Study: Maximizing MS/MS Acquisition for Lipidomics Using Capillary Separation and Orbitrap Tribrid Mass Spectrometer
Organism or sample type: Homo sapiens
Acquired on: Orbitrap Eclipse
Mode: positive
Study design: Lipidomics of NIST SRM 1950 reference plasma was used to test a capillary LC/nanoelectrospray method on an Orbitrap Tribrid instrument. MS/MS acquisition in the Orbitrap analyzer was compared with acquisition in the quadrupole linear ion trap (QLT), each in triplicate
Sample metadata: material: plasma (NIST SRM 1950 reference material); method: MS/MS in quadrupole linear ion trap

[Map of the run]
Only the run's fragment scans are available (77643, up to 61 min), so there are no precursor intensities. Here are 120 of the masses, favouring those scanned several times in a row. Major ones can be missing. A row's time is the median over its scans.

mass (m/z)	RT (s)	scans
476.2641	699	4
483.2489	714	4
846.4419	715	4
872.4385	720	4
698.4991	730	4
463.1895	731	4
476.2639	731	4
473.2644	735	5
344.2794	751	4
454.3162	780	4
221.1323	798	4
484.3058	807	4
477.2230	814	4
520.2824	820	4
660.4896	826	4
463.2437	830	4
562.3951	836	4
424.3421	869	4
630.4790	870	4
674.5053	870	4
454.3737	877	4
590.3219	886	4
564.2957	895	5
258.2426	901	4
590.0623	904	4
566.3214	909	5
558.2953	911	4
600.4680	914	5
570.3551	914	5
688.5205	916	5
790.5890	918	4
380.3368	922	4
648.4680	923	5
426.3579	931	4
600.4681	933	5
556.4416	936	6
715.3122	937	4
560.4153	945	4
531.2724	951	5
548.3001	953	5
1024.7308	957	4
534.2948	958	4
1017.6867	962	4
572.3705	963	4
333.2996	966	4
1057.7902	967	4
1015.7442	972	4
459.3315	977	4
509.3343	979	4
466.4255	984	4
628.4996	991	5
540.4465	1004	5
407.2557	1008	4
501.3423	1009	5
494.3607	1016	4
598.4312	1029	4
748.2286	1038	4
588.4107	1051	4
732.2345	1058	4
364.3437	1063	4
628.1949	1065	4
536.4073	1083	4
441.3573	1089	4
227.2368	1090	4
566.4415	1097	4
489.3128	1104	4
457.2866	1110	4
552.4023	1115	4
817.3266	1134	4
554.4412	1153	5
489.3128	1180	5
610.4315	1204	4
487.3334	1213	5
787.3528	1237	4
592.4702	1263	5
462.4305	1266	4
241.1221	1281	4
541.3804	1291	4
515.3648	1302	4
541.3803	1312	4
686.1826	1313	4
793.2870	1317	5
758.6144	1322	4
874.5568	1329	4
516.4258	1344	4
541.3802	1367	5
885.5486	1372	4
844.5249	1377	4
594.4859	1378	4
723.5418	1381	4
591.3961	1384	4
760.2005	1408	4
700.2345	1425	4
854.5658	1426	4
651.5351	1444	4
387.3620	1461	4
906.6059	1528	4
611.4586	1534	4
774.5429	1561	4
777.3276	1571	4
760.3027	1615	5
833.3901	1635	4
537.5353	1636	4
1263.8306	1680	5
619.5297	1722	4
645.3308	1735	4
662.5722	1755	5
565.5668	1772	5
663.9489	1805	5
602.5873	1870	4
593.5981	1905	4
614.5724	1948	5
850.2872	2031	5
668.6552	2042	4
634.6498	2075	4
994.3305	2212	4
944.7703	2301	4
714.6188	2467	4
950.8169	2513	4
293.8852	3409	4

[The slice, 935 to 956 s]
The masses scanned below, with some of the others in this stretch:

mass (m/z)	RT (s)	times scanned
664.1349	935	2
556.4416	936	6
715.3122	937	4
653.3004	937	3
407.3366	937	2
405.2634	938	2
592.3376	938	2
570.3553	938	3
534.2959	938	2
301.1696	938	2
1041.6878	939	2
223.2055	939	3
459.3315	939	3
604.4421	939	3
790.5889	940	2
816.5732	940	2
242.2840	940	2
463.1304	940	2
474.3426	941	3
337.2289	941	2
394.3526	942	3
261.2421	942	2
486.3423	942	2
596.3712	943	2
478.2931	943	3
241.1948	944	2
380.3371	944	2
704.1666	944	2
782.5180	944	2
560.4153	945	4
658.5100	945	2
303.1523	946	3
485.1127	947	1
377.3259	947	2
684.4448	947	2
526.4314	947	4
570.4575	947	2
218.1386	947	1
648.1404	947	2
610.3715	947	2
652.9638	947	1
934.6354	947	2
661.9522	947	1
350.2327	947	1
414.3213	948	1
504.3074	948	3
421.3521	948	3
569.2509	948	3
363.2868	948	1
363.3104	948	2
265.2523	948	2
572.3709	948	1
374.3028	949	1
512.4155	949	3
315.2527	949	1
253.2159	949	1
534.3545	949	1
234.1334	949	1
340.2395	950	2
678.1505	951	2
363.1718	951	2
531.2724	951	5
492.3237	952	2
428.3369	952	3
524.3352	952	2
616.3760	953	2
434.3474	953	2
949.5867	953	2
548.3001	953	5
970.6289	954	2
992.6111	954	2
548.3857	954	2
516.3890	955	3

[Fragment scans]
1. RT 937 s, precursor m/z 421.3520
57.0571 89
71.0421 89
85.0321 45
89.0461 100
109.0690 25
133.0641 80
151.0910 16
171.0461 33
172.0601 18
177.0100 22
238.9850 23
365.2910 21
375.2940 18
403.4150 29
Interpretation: No annotation.

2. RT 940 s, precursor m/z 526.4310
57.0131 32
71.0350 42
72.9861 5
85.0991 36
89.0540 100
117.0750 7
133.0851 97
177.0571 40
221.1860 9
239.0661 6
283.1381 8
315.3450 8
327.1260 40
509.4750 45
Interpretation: Composition C27H60NO8+; not identified further. A better scan would help confirm this. Much of the strong signal is not assigned to this ion.

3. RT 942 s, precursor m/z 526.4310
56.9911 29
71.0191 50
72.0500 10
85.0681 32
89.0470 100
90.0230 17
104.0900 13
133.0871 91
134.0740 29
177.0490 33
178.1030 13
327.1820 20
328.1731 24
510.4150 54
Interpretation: Composition C27H60NO8+; not identified further. A better scan would help confirm this.

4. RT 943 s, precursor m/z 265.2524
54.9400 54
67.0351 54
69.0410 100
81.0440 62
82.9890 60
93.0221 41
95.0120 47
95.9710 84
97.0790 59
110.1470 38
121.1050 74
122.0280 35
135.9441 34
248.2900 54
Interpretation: Ion formula probably C18H33O+. Possibly formed in the source. Much of the strong signal is not assigned to this ion.

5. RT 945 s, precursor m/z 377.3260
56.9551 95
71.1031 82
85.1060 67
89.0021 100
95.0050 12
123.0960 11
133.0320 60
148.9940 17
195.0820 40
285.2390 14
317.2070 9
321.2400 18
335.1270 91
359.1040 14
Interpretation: Composition C21H45O5+; not identified further. A better scan would help confirm this.

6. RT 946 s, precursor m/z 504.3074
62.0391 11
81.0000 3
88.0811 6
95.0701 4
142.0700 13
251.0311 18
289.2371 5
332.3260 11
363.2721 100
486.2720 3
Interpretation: Ion formula probably C25H47NO7P+. A better scan would help confirm this.

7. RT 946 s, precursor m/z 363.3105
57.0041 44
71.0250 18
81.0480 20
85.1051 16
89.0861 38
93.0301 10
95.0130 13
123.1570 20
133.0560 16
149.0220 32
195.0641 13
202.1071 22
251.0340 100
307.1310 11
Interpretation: Composition C20H43O5+; not identified further. A better scan would help confirm this. Much of the strong signal is not assigned to this ion.

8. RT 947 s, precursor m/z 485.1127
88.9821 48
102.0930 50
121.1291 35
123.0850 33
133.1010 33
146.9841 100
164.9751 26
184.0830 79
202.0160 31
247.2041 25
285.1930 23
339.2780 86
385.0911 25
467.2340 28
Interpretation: Ion formula probably C23H21F3N2NaO3S+. This ion alone may not settle the call. Confidence 0.72.
Peak formulas, by exact mass:
  88.9821 CH3FNaS+

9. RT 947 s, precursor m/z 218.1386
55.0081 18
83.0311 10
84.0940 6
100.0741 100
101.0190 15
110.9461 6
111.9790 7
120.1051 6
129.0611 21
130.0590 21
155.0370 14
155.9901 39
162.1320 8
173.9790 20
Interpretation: Ion formula probably C10H20NO4+.

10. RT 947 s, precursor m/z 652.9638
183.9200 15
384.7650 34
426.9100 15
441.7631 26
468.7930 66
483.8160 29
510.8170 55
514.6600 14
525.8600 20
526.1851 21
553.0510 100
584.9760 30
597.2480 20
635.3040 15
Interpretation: Reads as inorganic or metal-containing ion. Confidence 0.65.

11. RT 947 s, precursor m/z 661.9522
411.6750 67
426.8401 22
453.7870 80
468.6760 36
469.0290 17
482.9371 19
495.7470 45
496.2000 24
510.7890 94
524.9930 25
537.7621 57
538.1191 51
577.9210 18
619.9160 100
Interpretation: Reads as inorganic or metal-containing ion. Confidence 0.65.

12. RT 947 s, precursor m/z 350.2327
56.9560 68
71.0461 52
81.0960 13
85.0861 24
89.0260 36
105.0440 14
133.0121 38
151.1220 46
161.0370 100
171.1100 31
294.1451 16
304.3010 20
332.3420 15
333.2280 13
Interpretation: Ion formula probably C20H32NO4+. Much of the strong signal is not assigned to this ion.

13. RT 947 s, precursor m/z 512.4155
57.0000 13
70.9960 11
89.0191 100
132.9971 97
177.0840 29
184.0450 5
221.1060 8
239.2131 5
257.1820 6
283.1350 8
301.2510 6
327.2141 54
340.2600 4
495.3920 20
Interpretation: Composition C26H58NO8+; not identified further. A better scan would help confirm this. Much of the strong signal is not assigned to this ion.

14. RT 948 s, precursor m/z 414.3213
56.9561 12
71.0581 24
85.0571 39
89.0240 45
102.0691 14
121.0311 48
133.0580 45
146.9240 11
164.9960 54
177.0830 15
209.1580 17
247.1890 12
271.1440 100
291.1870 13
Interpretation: Composition C23H44NO5+; not identified further. A better scan would help confirm this. Much of the strong signal is not assigned to this ion.

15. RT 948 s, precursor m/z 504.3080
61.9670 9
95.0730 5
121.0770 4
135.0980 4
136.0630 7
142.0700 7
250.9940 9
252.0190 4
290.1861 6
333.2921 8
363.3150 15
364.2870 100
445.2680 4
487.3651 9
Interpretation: Ion formula probably C25H47NO7P+. A better scan would help confirm this. Confidence 0.78.
Peak formulas, by exact mass:
  290.1861 C14H29NO3P+

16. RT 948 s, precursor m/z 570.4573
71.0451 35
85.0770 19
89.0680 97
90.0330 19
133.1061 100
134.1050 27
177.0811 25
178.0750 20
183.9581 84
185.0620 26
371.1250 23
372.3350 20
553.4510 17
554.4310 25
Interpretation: Composition C29H64NO9+; not identified further. A better scan would help confirm this. Much of the strong signal is not assigned to this ion.

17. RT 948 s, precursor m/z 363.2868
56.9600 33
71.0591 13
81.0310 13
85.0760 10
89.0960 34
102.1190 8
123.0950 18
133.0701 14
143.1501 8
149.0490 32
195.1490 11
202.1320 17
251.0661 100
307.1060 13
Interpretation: No confident match or formula.

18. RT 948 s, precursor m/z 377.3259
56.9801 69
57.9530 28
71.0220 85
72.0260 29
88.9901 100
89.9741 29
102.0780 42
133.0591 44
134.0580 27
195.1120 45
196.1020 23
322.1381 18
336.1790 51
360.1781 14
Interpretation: Composition C21H45O5+; not identified further. A better scan would help confirm this. Much of the strong signal is not assigned to this ion.

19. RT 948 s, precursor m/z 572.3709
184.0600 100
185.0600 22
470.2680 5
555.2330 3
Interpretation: Formula candidates: C30H55NO7P+ 0.44.

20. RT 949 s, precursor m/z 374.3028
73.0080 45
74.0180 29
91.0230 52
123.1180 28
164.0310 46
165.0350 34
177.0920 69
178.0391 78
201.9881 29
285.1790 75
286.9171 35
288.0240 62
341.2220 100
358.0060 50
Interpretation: Ion formula probably C22H41NNaO2+. This ion alone may not settle the call.

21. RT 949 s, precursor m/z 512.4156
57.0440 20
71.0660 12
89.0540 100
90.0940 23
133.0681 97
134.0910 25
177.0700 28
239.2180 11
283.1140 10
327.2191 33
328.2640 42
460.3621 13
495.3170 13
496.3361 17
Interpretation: Composition C26H58NO8+; not identified further. A better scan would help confirm this. Much of the strong signal is not assigned to this ion.

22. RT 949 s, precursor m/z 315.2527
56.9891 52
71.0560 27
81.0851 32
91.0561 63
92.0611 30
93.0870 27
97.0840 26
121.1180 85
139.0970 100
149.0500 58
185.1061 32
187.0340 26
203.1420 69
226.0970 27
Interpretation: Ion formula probably C18H35O4+. A better scan would help confirm this. Much of the strong signal is not assigned to this ion.

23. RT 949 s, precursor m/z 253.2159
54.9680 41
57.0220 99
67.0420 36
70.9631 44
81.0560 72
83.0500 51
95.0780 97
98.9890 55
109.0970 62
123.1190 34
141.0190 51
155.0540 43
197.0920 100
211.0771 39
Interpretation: No annotation.

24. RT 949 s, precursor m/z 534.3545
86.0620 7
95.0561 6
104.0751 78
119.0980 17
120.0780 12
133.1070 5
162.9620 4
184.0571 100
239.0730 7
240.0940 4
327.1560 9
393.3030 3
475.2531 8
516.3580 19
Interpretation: Formula candidates: C25H54NNaO7P+ 0.27; C27H53NO7P+ 0.17.

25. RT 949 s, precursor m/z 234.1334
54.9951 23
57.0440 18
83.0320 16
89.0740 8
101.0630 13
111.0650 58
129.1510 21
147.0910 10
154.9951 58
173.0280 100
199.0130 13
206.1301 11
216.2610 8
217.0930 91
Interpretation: No annotation.

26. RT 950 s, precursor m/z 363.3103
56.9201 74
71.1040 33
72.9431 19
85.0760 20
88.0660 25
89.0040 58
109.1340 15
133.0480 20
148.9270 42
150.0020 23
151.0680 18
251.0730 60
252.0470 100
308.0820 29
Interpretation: Composition C20H43O5+; not identified further. A better scan would help confirm this. Much of the strong signal is not assigned to this ion.

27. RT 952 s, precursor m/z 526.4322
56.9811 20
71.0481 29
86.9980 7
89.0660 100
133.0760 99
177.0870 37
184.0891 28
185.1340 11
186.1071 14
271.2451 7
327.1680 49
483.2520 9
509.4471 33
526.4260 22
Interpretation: Ion formula probably C27H60NO8+. A better scan would help confirm this. Much of the strong signal is not assigned to this ion.

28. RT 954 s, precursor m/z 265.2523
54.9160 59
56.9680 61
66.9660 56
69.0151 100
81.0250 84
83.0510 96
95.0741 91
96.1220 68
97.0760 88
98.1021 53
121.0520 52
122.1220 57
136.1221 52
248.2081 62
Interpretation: Ion formula probably C18H33O+. Possibly formed in the source. Much of the strong signal is not assigned to this ion.

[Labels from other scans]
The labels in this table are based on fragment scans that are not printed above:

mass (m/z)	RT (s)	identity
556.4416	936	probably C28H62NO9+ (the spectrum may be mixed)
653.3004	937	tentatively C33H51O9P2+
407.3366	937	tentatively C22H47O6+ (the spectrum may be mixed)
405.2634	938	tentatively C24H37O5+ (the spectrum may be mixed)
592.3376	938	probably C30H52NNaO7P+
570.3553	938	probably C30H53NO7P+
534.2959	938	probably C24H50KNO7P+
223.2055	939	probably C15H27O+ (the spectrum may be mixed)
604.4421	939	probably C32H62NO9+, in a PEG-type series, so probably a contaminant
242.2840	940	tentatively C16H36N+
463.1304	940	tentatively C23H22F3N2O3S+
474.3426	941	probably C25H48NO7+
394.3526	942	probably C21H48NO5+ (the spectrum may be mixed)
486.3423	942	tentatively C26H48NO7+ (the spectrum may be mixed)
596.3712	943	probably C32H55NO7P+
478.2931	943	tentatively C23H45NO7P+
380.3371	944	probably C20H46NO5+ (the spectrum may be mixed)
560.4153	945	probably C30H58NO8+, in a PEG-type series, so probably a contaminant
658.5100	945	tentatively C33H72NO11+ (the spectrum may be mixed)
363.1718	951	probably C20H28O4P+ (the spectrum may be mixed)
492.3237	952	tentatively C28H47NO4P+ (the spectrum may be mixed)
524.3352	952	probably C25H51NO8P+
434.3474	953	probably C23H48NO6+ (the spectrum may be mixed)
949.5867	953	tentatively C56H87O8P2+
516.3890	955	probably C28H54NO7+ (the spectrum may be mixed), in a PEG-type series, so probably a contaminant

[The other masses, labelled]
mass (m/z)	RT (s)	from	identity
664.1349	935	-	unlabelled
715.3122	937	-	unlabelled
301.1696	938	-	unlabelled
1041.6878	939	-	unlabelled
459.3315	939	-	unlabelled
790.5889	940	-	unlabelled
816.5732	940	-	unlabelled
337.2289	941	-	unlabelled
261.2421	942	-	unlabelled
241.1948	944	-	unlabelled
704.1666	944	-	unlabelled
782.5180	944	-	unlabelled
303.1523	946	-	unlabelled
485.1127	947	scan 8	tentatively C23H21F3N2NaO3S+
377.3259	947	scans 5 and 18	probably C21H45O5+
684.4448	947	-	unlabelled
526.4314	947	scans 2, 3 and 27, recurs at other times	probably C27H60NO8+ (the spectrum may be mixed) (perhaps background, or a peak's tail)
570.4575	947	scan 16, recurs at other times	probably C29H64NO9+ (the spectrum may be mixed) (perhaps background, or a peak's tail)
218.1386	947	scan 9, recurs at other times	tentatively C10H20NO4+ (perhaps background, or a peak's tail)
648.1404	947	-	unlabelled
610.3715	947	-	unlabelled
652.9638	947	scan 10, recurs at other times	probably an inorganic or metal-containing ion (perhaps background, or a peak's tail)
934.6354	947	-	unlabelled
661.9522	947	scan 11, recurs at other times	probably an inorganic or metal-containing ion (perhaps background, or a peak's tail)
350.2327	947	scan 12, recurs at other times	tentatively C20H32NO4+ (the spectrum may be mixed) (perhaps background, or a peak's tail)
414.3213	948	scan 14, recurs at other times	probably C23H44NO5+ (the spectrum may be mixed) (perhaps background, or a peak's tail)
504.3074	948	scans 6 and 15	tentatively C25H47NO7P+
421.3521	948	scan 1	unlabelled
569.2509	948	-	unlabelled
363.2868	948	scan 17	unlabelled
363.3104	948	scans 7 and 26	probably C20H43O5+ (the spectrum may be mixed)
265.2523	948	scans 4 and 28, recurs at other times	tentatively C18H33O+ (the spectrum may be mixed) (perhaps background, or a peak's tail)
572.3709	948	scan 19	unlabelled
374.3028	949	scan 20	tentatively C22H41NNaO2+
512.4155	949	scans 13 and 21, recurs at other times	probably C26H58NO8+ (the spectrum may be mixed) (perhaps background, or a peak's tail)
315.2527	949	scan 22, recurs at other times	tentatively C18H35O4+ (the spectrum may be mixed) (perhaps background, or a peak's tail)
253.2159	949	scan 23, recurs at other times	unlabelled (perhaps background, or a peak's tail)
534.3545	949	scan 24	unlabelled
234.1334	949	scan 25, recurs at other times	unlabelled (perhaps background, or a peak's tail)
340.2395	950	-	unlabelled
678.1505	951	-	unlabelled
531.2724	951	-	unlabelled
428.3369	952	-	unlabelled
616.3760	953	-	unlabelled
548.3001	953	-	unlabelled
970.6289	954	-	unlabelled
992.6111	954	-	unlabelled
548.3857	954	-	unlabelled